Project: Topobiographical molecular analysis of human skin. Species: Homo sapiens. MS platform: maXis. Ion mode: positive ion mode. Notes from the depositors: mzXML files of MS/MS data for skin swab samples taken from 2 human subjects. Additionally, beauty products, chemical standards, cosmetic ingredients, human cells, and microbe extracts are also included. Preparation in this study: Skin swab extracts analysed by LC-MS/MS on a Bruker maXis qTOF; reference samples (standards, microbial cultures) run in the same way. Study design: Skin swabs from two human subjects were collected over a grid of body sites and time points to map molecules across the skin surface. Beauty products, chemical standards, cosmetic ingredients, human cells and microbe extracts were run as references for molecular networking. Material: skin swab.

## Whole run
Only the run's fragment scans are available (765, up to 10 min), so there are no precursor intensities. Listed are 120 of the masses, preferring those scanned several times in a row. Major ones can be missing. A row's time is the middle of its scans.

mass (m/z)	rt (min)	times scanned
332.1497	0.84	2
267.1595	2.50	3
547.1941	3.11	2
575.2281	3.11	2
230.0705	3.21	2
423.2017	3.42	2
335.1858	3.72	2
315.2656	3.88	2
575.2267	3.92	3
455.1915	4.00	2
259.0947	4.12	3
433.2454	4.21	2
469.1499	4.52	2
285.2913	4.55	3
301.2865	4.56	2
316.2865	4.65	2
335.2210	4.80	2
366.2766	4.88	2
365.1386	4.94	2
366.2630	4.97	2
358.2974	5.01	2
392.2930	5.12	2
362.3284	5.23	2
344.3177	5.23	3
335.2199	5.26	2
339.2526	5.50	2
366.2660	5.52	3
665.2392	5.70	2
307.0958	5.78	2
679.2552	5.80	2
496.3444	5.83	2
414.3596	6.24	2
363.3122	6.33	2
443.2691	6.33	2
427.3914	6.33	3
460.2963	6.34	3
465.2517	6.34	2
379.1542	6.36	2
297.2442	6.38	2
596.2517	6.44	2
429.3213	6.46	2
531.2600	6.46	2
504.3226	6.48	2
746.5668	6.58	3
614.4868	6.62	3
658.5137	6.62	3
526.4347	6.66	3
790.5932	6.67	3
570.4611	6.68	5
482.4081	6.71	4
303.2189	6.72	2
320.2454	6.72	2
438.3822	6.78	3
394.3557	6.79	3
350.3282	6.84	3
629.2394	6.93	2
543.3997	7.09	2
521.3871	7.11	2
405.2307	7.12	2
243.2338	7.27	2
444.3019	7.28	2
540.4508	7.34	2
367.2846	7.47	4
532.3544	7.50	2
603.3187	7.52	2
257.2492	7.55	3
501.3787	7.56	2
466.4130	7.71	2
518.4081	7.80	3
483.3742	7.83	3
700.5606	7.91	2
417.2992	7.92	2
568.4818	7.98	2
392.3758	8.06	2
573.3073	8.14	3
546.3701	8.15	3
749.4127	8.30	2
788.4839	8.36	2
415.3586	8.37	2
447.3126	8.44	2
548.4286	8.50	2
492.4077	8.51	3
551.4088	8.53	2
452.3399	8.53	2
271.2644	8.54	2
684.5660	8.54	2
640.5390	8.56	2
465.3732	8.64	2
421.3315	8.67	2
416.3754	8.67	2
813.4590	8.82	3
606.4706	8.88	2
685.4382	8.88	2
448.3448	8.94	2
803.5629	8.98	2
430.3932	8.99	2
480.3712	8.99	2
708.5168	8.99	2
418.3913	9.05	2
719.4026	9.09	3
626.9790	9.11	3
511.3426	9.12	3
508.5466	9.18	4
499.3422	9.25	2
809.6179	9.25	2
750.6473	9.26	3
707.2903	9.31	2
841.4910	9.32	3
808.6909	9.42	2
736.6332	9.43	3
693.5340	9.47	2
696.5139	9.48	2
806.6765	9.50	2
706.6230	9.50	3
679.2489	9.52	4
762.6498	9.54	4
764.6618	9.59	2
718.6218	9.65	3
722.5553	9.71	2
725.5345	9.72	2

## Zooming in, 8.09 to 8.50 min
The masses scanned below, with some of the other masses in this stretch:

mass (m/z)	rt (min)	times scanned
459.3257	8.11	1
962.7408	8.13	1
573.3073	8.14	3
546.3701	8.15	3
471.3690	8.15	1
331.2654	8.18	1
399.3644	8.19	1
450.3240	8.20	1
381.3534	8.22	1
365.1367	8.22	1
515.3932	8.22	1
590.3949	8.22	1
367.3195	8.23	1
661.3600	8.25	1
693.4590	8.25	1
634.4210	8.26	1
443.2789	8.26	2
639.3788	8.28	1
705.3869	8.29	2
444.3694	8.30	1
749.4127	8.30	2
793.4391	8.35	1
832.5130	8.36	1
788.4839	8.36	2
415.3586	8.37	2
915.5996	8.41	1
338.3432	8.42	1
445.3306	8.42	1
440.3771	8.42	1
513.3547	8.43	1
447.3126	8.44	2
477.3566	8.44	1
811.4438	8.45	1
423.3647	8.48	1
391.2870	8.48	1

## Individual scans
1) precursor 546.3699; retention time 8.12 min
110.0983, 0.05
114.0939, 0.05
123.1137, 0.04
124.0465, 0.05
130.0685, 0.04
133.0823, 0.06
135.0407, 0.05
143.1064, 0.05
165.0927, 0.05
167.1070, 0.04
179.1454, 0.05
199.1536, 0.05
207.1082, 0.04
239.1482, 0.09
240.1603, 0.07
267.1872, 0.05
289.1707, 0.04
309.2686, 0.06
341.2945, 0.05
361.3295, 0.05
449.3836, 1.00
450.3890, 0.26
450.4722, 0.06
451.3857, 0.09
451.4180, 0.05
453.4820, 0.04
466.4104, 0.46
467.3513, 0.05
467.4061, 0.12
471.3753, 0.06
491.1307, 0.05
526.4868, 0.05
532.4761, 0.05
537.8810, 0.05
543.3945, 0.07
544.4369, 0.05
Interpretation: C25H56NO9S+; most likely C25H52O9S as [M+NH4]+. No structure assigned.
Peak assignments: 143.1064 = C8H15O2+; 165.0927 = C7H17O2S+; 167.1070 = C10H15O2+; 239.1482 = C10H23O6+; 240.1603 = C13H22NO3+; 361.3295 = C21H45O4+; 449.3836 = C25H53O6+; 467.3513 = C24H51O8+
Candidates for C25H52O9S [M+NH4]+, with the chance of each: CCCCCCCCCCCCCCCOCCOCCOCCOCCOCCOS(=O)(=O)O 54%; something else 46%

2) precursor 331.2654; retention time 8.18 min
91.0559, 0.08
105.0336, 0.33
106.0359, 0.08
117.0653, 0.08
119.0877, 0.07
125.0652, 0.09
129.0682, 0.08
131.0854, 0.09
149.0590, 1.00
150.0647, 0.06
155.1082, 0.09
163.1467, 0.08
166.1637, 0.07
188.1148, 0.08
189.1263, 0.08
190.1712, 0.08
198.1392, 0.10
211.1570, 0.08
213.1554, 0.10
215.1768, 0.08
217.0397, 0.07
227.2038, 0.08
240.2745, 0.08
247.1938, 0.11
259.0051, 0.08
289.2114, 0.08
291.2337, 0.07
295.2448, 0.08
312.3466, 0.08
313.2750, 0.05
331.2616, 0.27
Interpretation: Best ion formula, uncertain: C22H35O2+. A better scan would help confirm this.
Peak assignments: 105.0336 = C7H5O+; 129.0682 = C10H9+; 131.0854 = C10H11+; 149.0590 = C9H9O2+; 163.1467 = C12H19+; 189.1263 = C13H17O+; 215.1768 = C16H23+; 289.2114 = C19H29O2+; 291.2337 = C19H31O2+; 331.2616 = C22H35O2+ precursor

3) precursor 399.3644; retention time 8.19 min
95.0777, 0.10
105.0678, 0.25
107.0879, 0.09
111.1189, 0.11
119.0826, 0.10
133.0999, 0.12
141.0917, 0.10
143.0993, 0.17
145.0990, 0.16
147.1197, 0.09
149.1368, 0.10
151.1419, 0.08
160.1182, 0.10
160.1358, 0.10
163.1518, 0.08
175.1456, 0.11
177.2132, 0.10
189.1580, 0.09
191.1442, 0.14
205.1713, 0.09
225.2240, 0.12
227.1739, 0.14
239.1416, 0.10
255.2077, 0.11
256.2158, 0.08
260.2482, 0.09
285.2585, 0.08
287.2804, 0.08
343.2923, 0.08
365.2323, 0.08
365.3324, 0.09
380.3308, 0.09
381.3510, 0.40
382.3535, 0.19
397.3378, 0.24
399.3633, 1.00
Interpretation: Best ion formula, uncertain: C28H47O+.

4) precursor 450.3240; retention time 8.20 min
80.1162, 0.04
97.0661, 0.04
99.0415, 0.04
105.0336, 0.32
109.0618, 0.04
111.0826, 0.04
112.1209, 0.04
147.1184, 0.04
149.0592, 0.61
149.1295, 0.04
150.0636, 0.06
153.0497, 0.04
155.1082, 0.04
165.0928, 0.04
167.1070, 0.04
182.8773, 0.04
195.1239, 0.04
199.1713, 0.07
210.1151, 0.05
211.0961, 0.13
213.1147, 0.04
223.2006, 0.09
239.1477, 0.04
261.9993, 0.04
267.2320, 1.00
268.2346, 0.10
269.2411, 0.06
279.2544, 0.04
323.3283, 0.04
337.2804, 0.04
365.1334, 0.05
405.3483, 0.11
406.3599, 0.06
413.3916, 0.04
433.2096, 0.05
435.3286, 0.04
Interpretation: C26H44NO5+; most likely C26H40O5 as [M+NH4]+. No structure assigned.
Peak assignments: 105.0336 = C7H5O+; 149.0592 = C9H9O2+; 167.1070 = C10H15O2+; 211.0961 = C11H15O4+; 267.2320 = C17H31O2+

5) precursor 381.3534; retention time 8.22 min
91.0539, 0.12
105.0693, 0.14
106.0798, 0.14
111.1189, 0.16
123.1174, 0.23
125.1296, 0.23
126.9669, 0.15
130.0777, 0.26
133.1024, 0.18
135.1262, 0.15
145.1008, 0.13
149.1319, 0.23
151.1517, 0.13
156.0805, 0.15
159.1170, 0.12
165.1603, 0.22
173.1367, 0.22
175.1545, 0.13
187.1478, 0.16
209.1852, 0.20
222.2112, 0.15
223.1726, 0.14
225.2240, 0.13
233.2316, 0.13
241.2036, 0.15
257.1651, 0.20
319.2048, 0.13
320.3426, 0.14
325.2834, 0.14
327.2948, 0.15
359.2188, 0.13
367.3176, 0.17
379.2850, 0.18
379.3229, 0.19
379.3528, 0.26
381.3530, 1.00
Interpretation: Best ion formula, uncertain: C28H45+. A better scan would help confirm this.

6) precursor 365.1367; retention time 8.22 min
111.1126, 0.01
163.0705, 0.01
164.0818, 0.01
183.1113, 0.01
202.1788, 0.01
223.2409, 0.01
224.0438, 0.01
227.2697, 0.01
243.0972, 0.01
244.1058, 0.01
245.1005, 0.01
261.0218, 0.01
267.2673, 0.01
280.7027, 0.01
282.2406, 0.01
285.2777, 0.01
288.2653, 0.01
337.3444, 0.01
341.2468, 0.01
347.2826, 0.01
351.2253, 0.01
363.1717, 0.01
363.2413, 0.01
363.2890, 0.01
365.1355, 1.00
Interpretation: Composition C20H22NaO5+; not identified further. Another ion of the same compound would help confirm this.

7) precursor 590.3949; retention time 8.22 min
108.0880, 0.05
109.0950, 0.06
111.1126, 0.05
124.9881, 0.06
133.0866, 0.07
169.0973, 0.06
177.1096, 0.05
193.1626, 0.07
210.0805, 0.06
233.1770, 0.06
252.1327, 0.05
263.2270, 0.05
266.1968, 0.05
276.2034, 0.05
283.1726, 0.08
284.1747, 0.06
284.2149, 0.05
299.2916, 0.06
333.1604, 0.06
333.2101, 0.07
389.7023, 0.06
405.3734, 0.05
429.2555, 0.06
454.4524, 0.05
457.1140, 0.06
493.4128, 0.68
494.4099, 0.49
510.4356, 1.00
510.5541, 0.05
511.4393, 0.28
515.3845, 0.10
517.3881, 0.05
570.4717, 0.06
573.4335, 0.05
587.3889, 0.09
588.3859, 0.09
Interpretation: Best ion formula, uncertain: C27H60NO10S+. A better scan would help confirm this.

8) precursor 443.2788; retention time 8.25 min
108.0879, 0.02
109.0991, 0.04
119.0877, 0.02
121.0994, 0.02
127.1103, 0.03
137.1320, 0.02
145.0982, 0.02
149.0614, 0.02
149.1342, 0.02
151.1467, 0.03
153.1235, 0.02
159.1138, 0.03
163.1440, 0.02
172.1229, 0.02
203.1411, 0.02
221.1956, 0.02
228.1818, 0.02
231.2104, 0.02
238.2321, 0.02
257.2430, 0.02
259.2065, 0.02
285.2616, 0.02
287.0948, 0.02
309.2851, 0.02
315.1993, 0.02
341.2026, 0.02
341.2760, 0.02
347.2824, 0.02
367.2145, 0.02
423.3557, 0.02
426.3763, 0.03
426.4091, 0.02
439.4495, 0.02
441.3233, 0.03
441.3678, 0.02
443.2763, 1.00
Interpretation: Best ion formula, uncertain: C25H40NaO5+. Another ion of the same compound would help confirm this.

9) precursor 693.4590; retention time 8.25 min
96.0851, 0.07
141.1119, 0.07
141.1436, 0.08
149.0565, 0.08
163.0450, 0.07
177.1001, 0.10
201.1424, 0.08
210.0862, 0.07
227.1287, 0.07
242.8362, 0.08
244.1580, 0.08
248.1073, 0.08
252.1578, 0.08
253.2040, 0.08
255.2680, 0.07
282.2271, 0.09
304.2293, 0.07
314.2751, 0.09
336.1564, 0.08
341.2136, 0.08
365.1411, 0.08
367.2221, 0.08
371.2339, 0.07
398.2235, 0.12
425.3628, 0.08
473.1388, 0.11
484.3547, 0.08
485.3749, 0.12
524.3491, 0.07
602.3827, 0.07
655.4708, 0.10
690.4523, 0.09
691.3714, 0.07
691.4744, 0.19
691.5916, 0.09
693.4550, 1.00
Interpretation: Best ion formula, uncertain: C37H66NaO10+. Another ion of the same compound would help confirm this.

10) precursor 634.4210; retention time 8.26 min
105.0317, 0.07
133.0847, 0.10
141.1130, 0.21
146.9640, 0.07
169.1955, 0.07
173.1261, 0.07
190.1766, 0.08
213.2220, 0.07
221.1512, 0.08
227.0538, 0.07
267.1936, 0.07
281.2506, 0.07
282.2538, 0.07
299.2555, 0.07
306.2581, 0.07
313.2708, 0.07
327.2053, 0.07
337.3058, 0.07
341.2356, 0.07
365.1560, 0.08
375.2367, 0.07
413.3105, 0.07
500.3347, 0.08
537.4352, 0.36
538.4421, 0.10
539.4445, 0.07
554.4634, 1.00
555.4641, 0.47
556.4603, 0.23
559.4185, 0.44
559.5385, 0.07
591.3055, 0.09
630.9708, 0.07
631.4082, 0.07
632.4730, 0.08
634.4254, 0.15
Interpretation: Best ion formula, uncertain: C29H64NO11S+. A better scan would help confirm this.

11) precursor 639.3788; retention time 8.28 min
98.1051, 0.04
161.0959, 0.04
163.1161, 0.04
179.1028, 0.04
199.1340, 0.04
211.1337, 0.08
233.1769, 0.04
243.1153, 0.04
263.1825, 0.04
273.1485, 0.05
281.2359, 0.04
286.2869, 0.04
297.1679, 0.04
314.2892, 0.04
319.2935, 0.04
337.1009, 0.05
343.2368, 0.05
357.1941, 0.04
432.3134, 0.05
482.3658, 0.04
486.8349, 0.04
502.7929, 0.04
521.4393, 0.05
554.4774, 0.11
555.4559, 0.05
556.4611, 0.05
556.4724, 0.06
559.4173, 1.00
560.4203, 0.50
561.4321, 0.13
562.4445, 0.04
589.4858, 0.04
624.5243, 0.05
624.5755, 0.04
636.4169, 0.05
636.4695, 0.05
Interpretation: Best ion formula, uncertain: C29H60NaO11S+. A better scan would help confirm this.
Peak assignments: 161.0959 = C11H13O+; 163.1161 = C8H19OS+; 199.1340 = C11H19O3+; 211.1337 = C12H19O3+; 319.2935 = C20H40NaO+; 357.1941 = C15H33O7S+; 559.4173 = C29H60NaO8+

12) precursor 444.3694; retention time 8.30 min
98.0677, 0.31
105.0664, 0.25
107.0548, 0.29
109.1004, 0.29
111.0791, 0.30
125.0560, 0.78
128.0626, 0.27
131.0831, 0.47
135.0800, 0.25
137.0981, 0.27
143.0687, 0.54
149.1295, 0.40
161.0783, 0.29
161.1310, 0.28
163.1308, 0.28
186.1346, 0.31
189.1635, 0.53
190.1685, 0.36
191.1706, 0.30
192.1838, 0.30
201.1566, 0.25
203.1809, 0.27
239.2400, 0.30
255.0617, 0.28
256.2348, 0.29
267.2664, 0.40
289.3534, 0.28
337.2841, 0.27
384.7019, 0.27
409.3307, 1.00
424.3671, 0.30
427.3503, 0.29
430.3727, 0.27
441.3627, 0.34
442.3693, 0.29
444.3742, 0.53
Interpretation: Composition C25H50NO5+; not identified further. A better scan would help confirm this.

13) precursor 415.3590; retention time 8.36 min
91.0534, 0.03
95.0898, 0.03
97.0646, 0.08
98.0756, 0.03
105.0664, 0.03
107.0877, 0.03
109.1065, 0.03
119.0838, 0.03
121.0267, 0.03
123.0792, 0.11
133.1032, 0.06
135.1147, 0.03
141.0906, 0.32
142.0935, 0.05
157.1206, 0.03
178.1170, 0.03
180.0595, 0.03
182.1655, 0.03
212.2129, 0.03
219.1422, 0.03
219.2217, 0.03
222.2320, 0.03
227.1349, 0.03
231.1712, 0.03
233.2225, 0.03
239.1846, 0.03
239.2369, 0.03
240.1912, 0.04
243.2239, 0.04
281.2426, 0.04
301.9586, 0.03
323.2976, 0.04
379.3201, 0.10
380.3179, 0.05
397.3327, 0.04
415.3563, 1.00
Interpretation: Best ion formula, uncertain: C28H47O2+. A better scan would help confirm this.
Peak assignments: 91.0534 = C7H7+; 97.0646 = C6H9O+; 119.0838 = C9H11+; 121.0267 = C7H5O2+; 123.0792 = C8H11O+; 135.1147 = C10H15+; 141.0906 = C8H13O2+; 157.1206 = C9H17O2+; 231.1712 = C16H23O+; 233.2225 = C17H29+; 239.2369 = C16H31O+; 281.2426 = C18H33O2+; 415.3563 = C28H47O2+ precursor
Candidates for C28H46O2 [M+H]+, with the chance of each: CCC(C)CCCC(C)C1CCC2C3C(O)C=C4CC(=O)CCC4(C)C3CCC12C 10%; something else 90%

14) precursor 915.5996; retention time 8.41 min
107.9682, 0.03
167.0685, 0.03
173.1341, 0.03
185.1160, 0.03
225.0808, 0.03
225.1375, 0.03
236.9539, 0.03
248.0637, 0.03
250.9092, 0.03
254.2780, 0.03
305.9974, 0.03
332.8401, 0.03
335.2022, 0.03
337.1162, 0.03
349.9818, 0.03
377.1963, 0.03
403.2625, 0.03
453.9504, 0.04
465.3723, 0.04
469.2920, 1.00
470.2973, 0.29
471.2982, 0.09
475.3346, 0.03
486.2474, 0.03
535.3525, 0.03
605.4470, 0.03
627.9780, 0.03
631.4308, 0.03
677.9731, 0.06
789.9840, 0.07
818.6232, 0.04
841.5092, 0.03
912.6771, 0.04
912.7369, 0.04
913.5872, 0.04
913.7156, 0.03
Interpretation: Best ion formula, uncertain: C54H84NaO10+. Another ion of the same compound would help confirm this.

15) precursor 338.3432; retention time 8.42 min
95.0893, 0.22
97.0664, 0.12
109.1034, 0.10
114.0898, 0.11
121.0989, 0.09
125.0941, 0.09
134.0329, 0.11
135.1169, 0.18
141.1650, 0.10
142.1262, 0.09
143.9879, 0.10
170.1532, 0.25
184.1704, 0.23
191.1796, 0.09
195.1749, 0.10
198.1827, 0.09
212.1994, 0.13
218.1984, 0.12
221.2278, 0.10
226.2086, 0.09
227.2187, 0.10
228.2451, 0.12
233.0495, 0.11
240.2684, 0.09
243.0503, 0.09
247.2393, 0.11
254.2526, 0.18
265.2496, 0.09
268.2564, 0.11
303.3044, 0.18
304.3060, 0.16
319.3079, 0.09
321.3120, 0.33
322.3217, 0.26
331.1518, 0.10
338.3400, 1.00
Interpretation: Best ion formula, uncertain: C22H44NO+.

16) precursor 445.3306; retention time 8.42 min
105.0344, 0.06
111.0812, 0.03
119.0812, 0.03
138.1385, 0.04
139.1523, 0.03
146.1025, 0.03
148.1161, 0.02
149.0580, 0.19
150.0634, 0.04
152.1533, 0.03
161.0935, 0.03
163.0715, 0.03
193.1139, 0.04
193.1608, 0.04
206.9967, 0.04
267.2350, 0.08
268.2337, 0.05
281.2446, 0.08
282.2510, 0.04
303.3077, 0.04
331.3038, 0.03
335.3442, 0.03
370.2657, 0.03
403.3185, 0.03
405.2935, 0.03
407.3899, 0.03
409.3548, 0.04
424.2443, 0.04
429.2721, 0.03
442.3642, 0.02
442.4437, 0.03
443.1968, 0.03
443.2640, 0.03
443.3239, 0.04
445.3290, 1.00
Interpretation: Best ion formula, uncertain: C28H45O4+.

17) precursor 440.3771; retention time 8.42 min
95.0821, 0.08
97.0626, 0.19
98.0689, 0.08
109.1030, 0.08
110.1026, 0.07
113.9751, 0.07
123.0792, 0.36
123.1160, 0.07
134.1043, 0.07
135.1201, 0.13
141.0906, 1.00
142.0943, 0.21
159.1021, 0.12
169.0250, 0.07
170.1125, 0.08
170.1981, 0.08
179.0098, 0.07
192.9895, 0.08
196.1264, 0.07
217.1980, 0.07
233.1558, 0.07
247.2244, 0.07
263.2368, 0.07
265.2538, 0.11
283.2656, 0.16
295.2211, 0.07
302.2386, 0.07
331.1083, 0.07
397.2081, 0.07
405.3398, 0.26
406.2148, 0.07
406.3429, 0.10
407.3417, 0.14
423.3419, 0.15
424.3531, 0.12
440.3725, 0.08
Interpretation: Best ion formula, uncertain: C26H50NO4+. A better scan would help confirm this.
Peak assignments: 97.0626 = C6H9O+; 123.0792 = C8H11O+; 123.1160 = C9H15+; 141.0906 = C8H13O2+; 159.1021 = C8H15O3+; 247.2244 = C14H31O3+; 263.2368 = C18H31O+; 265.2538 = C18H33O+; 423.3419 = C26H47O4+; 440.3725 = C26H50NO4+ precursor

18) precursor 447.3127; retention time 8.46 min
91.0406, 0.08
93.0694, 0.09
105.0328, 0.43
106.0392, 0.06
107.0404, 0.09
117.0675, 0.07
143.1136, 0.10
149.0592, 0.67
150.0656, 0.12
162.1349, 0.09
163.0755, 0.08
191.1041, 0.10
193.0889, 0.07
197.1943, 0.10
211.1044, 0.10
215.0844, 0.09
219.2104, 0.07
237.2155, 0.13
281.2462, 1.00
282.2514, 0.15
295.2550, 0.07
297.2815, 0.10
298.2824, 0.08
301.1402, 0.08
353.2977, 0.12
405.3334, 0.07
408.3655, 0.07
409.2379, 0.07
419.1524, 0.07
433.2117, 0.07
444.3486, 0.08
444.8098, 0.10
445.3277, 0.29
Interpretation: C27H43O5+; most likely C27H42O5 as [M+H]+. No structure assigned. A better scan would help confirm this.
Peak assignments: 93.0694 = C7H9+; 105.0328 = C7H5O+; 117.0675 = C9H9+; 149.0592 = C9H9O2+; 163.0755 = C10H11O2+; 191.1041 = C12H15O2+; 215.0844 = C17H11+; 219.2104 = C16H27+; 281.2462 = C18H33O2+
Candidates for C27H42O5 [M+H]+, with the chance of each: CCCCCCC=CCCCCCCCC(=O)OCCOCCOC(=O)c1ccccc1 (in silico) 15%; something else 85%

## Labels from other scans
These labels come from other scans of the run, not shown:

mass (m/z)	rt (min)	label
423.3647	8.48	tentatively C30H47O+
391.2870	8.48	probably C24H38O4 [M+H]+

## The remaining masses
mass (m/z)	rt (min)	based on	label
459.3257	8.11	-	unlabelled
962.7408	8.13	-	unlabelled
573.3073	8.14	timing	probably [M+2Na-H]+ of the molecule that gives 546.3701 (C25H52O9S)
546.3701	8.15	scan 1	probably C25H52O9S [M+NH4]+
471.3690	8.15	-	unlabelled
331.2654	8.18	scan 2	tentatively C22H35O2+
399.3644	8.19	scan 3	tentatively C28H47O+
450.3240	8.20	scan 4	probably C26H40O5 [M+NH4]+
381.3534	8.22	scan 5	tentatively C28H45+
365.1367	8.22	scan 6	probably C20H22NaO5+
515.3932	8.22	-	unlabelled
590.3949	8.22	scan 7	tentatively C27H60NO10S+
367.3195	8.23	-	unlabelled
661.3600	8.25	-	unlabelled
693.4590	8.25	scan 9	tentatively C37H66NaO10+
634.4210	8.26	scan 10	tentatively C29H64NO11S+
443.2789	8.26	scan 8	tentatively C25H40NaO5+
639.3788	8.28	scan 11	tentatively C29H60NaO11S+
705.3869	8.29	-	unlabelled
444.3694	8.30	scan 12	probably C25H50NO5+
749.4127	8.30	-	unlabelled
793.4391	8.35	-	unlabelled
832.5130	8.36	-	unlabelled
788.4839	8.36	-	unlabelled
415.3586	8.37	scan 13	tentatively C28H47O2+
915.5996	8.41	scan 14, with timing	probably [2M+Na]+ of the molecule that gives 447.3126 (C27H42O5)
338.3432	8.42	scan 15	tentatively C22H44NO+
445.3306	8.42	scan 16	tentatively C28H45O4+
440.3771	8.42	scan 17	tentatively C26H50NO4+
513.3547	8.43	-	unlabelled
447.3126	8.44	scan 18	probably C27H42O5 [M+H]+
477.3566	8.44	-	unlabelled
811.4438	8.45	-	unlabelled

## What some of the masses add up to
- At 8.15 min, 2 masses probably come from one molecule, C25H52O9S: 546.3701 [M+NH4]+ and 573.3073 [M+2Na-H]+.
- At 8.44 min, 2 masses probably come from one molecule, C27H42O5: 447.3126 [M+H]+ and 915.5996 [2M+Na]+.